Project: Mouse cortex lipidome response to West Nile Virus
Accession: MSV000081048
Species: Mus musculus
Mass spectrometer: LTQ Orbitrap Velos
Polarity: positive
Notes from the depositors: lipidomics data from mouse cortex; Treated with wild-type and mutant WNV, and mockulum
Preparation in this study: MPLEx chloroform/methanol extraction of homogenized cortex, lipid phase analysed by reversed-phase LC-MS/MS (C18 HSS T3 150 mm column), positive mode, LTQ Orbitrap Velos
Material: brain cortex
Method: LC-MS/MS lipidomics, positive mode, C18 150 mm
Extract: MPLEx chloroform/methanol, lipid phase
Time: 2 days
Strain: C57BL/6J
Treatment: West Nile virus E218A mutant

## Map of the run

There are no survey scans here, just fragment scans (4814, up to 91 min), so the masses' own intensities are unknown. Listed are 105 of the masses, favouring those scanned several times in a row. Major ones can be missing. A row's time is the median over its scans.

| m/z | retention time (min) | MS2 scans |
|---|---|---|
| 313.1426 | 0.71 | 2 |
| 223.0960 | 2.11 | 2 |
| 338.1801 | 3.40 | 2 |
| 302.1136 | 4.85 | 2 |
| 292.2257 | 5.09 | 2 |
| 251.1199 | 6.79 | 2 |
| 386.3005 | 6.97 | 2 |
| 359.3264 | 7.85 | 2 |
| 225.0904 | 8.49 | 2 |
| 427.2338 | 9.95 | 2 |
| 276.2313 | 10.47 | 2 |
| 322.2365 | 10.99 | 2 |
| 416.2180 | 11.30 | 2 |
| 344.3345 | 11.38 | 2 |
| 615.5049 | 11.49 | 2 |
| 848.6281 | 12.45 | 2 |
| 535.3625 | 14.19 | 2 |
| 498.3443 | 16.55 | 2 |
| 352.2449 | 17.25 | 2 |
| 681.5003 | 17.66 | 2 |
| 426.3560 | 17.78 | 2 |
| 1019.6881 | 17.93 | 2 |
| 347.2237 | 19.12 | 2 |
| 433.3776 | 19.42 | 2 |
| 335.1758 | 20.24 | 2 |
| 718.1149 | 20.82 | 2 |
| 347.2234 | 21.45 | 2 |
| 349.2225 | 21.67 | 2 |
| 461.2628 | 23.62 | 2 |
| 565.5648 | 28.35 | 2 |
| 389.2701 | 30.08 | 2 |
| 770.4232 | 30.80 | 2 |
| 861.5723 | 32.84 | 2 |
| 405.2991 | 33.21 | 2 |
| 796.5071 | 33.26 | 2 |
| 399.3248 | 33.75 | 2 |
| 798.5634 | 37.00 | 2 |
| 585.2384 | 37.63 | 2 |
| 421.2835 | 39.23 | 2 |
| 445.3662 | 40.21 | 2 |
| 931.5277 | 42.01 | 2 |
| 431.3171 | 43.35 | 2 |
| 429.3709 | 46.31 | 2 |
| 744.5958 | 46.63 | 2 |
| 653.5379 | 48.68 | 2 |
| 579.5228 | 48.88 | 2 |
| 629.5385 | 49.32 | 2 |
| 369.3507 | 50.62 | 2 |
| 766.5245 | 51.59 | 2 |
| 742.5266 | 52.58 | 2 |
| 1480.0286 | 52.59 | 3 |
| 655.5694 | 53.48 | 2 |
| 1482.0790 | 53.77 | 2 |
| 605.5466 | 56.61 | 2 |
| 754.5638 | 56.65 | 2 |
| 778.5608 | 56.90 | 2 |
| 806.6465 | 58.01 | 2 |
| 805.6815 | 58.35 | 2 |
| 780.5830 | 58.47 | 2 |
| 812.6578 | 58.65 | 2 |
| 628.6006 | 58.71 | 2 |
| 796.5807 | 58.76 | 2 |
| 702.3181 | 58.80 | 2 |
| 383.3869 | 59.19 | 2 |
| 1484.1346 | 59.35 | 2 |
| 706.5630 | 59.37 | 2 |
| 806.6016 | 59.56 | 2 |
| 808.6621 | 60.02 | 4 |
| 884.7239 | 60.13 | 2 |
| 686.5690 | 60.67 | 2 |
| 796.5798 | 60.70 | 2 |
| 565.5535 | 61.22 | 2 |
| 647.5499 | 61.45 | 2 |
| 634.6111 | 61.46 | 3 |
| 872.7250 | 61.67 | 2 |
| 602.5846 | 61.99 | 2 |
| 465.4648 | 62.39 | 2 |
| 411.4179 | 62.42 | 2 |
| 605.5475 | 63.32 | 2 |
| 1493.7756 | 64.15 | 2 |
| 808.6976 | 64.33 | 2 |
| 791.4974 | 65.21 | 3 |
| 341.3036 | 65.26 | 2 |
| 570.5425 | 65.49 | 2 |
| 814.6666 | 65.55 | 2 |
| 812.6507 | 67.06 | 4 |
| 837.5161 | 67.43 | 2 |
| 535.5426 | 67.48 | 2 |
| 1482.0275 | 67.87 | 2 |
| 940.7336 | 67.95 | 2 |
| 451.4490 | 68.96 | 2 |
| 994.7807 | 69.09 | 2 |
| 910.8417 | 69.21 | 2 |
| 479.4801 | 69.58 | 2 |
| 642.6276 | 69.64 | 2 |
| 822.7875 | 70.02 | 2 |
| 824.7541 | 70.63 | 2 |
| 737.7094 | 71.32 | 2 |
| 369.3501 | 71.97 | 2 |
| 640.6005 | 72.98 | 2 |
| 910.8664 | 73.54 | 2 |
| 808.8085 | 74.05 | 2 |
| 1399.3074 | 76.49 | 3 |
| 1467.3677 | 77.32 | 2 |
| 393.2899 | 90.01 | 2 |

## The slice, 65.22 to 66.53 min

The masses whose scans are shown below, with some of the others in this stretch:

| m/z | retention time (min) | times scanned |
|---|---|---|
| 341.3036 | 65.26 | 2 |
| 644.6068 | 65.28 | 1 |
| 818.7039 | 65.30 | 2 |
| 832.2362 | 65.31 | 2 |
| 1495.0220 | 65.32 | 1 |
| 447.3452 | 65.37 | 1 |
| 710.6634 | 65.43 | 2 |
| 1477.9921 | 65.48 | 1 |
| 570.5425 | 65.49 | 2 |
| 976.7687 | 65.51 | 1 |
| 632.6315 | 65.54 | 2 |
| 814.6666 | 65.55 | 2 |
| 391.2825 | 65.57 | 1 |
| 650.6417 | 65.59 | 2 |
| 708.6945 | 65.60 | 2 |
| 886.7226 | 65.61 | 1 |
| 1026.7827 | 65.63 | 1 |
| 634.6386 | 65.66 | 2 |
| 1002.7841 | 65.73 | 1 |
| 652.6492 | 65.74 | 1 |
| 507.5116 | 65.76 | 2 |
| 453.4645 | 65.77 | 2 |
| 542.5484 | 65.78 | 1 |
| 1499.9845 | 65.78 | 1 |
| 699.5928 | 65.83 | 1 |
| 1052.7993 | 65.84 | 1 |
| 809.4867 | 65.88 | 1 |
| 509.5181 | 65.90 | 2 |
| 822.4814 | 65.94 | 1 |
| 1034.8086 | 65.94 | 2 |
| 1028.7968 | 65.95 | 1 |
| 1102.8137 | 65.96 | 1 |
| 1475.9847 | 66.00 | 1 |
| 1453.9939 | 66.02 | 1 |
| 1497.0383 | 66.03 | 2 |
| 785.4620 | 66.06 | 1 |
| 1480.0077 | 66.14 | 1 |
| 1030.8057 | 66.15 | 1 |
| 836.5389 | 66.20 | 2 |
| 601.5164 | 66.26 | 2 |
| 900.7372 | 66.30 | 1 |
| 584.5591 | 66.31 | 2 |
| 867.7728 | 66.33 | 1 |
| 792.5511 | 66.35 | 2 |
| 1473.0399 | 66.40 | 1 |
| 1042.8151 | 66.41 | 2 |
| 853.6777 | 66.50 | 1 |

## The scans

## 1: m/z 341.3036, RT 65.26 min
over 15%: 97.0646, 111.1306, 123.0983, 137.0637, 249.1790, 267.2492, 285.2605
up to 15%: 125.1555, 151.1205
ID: Ion formula C21H41O3+; adduct and structure open. A better scan would help confirm this.

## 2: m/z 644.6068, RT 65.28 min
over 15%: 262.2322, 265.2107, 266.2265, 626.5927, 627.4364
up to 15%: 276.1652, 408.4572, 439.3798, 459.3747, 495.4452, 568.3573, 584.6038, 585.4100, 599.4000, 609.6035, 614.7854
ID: Tentative composition C39H80NO5+. The selected precursor is its M+2 isotope peak.

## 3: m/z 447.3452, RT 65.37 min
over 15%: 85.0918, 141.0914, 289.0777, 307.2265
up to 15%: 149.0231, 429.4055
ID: Tentative composition C28H47O4+. Some main peaks are unassigned, so the spectrum may be mixed.

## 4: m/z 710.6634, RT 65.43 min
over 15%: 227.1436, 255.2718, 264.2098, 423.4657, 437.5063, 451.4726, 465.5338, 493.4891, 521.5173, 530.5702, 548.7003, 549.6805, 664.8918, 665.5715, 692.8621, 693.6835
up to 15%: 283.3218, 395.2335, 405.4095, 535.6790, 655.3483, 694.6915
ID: Tentative composition C44H88NO5+.

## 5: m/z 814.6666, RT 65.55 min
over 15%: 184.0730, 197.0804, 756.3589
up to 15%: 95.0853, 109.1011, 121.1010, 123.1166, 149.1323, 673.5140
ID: Likely ubiquinol-9, COc1c(O)c(C)c(CC=C(C)CCC=C(C)CCC=C(C)CCC=C(C)CCC=C(C)CCC=C(C)CCC=C(C)CCC=C(C)CCC=C(C)C)c(O)c1OC (C54H84O4, [M+NH4]+).
Chance of each structure for C54H84O4 [M+NH4]+:
72% ubiquinol-9, COc1c(O)c(C)c(CC=C(C)CCC=C(C)CCC=C(C)CCC=C(C)CCC=C(C)CCC=C(C)CCC=C(C)CCC=C(C)CCC=C(C)C)c(O)c1OC
28% other
Fragment ions:
95.0853 C7H11+
109.1011 C8H13+
121.1010 C9H13+
123.1166 C9H15+ (*C=C(C)CCC=C(C)C)
149.1323 C11H17+
197.0804 C10H13O4+ (*Cc1c(C)c(O)c(OC)c(OC)c1O)

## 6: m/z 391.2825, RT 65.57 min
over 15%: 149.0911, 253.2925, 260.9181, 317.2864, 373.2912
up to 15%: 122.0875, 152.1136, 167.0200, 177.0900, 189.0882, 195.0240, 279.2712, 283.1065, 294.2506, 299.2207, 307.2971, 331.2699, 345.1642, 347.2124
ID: Tentative composition C24H39O4+. A better scan would help confirm this. Some main peaks are unassigned, so the spectrum may be mixed.

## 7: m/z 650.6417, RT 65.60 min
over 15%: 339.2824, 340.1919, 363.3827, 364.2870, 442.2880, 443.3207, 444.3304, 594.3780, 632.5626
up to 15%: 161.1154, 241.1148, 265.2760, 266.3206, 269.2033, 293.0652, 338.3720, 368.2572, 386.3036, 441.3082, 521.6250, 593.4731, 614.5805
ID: Tentative composition C42H84NO3+.

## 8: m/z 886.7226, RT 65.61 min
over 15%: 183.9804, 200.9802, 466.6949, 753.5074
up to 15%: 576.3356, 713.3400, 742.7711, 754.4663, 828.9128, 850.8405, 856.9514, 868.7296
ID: Tentative composition C51H101NO8P+. A better scan would help confirm this.

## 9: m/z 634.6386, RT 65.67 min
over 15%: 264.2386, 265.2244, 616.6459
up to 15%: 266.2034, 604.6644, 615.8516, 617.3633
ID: Tentative composition C42H82NO2+. The selected precursor is its M+2 isotope peak.

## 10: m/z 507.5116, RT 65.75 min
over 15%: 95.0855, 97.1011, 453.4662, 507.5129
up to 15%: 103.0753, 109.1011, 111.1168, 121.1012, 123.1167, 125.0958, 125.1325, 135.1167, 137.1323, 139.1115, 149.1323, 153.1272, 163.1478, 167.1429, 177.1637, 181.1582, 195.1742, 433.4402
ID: Tentative composition C34H67O2+.
Fragment ions:
95.0855 C7H11+
97.1011 C7H13+
103.0753 C5H11O2+
109.1011 C8H13+
111.1168 C8H15+
121.1012 C9H13+
123.1167 C9H15+
125.0958 C8H13O+
125.1325 C9H17+
135.1167 C10H15+
137.1323 C10H17+
139.1115 C9H15O+
149.1323 C11H17+
153.1272 C10H17O+
163.1478 C12H19+
167.1429 C11H19O+
177.1637 C13H21+
181.1582 C12H21O+
195.1742 C13H23O+
433.4402 C30H57O+ (C4H10O lost)
453.4662 C30H61O2+ (C4H6 lost)
507.5129 C34H67O2+ (precursor)

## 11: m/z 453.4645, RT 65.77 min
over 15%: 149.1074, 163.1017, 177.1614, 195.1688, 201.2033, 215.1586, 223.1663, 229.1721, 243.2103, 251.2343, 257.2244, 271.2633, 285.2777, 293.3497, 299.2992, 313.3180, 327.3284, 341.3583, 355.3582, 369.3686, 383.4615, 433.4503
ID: Tentative composition C30H61O2+. Some main peaks are unassigned, so the spectrum may be mixed.

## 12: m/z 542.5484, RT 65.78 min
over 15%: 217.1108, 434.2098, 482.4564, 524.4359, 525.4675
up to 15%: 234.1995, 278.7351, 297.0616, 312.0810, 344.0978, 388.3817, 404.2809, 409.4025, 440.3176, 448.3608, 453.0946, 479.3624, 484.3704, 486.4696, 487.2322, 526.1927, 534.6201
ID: Tentative composition C34H72NO3+. A better scan would help confirm this.

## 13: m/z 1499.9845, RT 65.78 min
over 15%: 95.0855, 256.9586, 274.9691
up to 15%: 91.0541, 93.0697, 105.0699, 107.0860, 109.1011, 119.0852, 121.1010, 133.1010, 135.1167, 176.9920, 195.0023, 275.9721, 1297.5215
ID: By mass alone: 135.1167 C10H15+, 133.1010 C10H13+, 121.1010 C9H13+, 109.1011 C8H13+, 107.0860 C8H11+, 105.0699 C8H9+, 95.0855 C7H11+, 93.0697 C7H9+, 91.0541 C7H7+. No confident formula. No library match.

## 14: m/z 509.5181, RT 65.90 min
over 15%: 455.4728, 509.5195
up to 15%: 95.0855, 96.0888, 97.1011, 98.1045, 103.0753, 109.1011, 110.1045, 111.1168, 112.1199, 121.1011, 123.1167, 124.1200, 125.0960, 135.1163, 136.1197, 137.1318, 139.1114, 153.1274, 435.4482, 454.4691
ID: By mass alone: 153.1274 C10H17O+, 137.1318 C10H17+, 135.1163 C10H15+, 125.0960 C8H13O+, 123.1167 C9H15+, 121.1011 C9H13+, 111.1168 C8H15+, 109.1011 C8H13+, 103.0753 C5H11O2+, 97.1011 C7H13+, 95.0855 C7H11+. No confident formula. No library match.

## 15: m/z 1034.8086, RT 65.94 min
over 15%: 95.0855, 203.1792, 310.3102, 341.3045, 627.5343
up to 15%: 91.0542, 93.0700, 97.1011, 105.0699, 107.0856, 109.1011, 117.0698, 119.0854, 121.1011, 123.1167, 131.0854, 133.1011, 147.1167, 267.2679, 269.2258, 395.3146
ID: By mass alone: 133.1011 C10H13+, 123.1167 C9H15+, 121.1011 C9H13+, 119.0854 C9H11+, 109.1011 C8H13+, 105.0699 C8H9+, 97.1011 C7H13+, 95.0855 C7H11+, 93.0700 C7H9+, 91.0542 C7H7+. No confident formula. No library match.

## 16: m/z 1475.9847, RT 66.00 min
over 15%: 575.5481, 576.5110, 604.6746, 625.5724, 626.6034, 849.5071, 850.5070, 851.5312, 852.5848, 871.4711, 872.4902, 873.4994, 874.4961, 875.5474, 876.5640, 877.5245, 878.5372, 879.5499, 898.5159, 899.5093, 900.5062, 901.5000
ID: Tentative composition C81H146NaO17P2+. A better scan would help confirm this. Some main peaks are unassigned, so the spectrum may be mixed.

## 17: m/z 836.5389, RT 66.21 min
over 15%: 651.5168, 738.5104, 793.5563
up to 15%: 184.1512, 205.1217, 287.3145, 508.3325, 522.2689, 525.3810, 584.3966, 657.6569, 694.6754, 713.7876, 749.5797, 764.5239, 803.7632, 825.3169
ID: Ion formula C46H79NO10P+; adduct and structure open. A better scan would help confirm this.

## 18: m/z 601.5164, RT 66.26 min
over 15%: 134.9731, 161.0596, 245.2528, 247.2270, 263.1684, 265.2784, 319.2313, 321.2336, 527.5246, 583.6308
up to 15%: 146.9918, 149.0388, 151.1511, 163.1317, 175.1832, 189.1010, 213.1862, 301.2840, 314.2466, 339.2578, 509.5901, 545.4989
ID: Tentative composition C39H69O4+. Some main peaks are unassigned, so the spectrum may be mixed.

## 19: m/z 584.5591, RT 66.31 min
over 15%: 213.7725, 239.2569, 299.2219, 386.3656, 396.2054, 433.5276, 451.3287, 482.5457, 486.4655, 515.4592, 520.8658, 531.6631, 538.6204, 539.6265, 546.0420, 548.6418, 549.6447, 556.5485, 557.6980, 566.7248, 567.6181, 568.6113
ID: Tentative composition C36H74NO4+.

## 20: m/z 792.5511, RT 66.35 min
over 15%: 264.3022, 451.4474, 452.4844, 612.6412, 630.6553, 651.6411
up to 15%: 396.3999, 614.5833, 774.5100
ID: Tentative composition C45H79NO8P+. Some main peaks are unassigned, so the spectrum may be mixed.

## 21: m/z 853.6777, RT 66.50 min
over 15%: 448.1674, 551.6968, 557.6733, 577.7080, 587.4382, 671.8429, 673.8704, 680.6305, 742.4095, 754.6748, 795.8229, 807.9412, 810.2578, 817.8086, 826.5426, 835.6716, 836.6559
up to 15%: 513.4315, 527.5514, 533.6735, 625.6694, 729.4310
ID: Neutral losses: NH3 to 836.6559, H2O to 835.6716. No confident formula. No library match.

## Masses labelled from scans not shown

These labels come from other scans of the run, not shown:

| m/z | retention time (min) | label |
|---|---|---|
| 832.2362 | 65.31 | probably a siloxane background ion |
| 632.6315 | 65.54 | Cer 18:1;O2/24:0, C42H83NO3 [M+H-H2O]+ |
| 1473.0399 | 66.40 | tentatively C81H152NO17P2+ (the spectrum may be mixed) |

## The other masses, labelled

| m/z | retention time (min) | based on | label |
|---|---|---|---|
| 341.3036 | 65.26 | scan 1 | probably C21H41O3+ |
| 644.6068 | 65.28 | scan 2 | perhaps an isotope peak of C39H80NO5+ |
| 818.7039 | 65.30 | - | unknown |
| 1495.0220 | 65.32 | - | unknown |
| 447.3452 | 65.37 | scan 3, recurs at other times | tentatively C28H47O4+ (the spectrum may be mixed) (perhaps background, or a peak's tail) |
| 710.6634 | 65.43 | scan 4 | tentatively C44H88NO5+ |
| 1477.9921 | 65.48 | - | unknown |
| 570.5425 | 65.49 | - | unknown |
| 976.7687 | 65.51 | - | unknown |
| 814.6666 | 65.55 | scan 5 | likely ubiquinol-9, C54H84O4 [M+NH4]+ |
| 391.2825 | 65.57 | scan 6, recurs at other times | tentatively C24H39O4+ (the spectrum may be mixed) (perhaps background, or a peak's tail) |
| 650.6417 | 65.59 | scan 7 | tentatively C42H84NO3+ |
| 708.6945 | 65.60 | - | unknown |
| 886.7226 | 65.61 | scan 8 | tentatively C51H101NO8P+ |
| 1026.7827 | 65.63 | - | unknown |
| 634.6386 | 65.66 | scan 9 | perhaps an isotope peak of C42H82NO2+ |
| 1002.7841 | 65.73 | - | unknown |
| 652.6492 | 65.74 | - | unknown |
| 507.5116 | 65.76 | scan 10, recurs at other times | tentatively C34H67O2+ (perhaps background, or a peak's tail) |
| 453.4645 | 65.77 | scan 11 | tentatively C30H61O2+ (the spectrum may be mixed) |
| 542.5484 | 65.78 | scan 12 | tentatively C34H72NO3+ |
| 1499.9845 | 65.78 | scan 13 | unknown |
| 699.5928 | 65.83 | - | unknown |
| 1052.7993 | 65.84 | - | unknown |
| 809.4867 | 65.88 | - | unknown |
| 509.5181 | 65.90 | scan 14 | unknown |
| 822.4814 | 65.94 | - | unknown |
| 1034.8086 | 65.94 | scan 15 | unknown |
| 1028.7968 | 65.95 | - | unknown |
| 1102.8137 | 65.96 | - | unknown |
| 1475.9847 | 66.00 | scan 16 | tentatively C81H146NaO17P2+ (the spectrum may be mixed) |
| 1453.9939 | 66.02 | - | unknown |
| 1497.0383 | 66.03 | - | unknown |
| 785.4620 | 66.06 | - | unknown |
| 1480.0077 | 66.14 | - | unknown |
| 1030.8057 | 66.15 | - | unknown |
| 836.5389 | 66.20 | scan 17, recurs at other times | probably C46H79NO10P+ (perhaps background, or a peak's tail) |
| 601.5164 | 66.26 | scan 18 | tentatively C39H69O4+ (the spectrum may be mixed) |
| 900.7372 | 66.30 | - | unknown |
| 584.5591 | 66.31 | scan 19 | tentatively C36H74NO4+ |
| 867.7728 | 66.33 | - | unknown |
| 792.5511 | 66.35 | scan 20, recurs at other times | tentatively C45H79NO8P+ (the spectrum may be mixed) (perhaps background, or a peak's tail) |
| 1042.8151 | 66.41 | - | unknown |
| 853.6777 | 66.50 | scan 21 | unknown |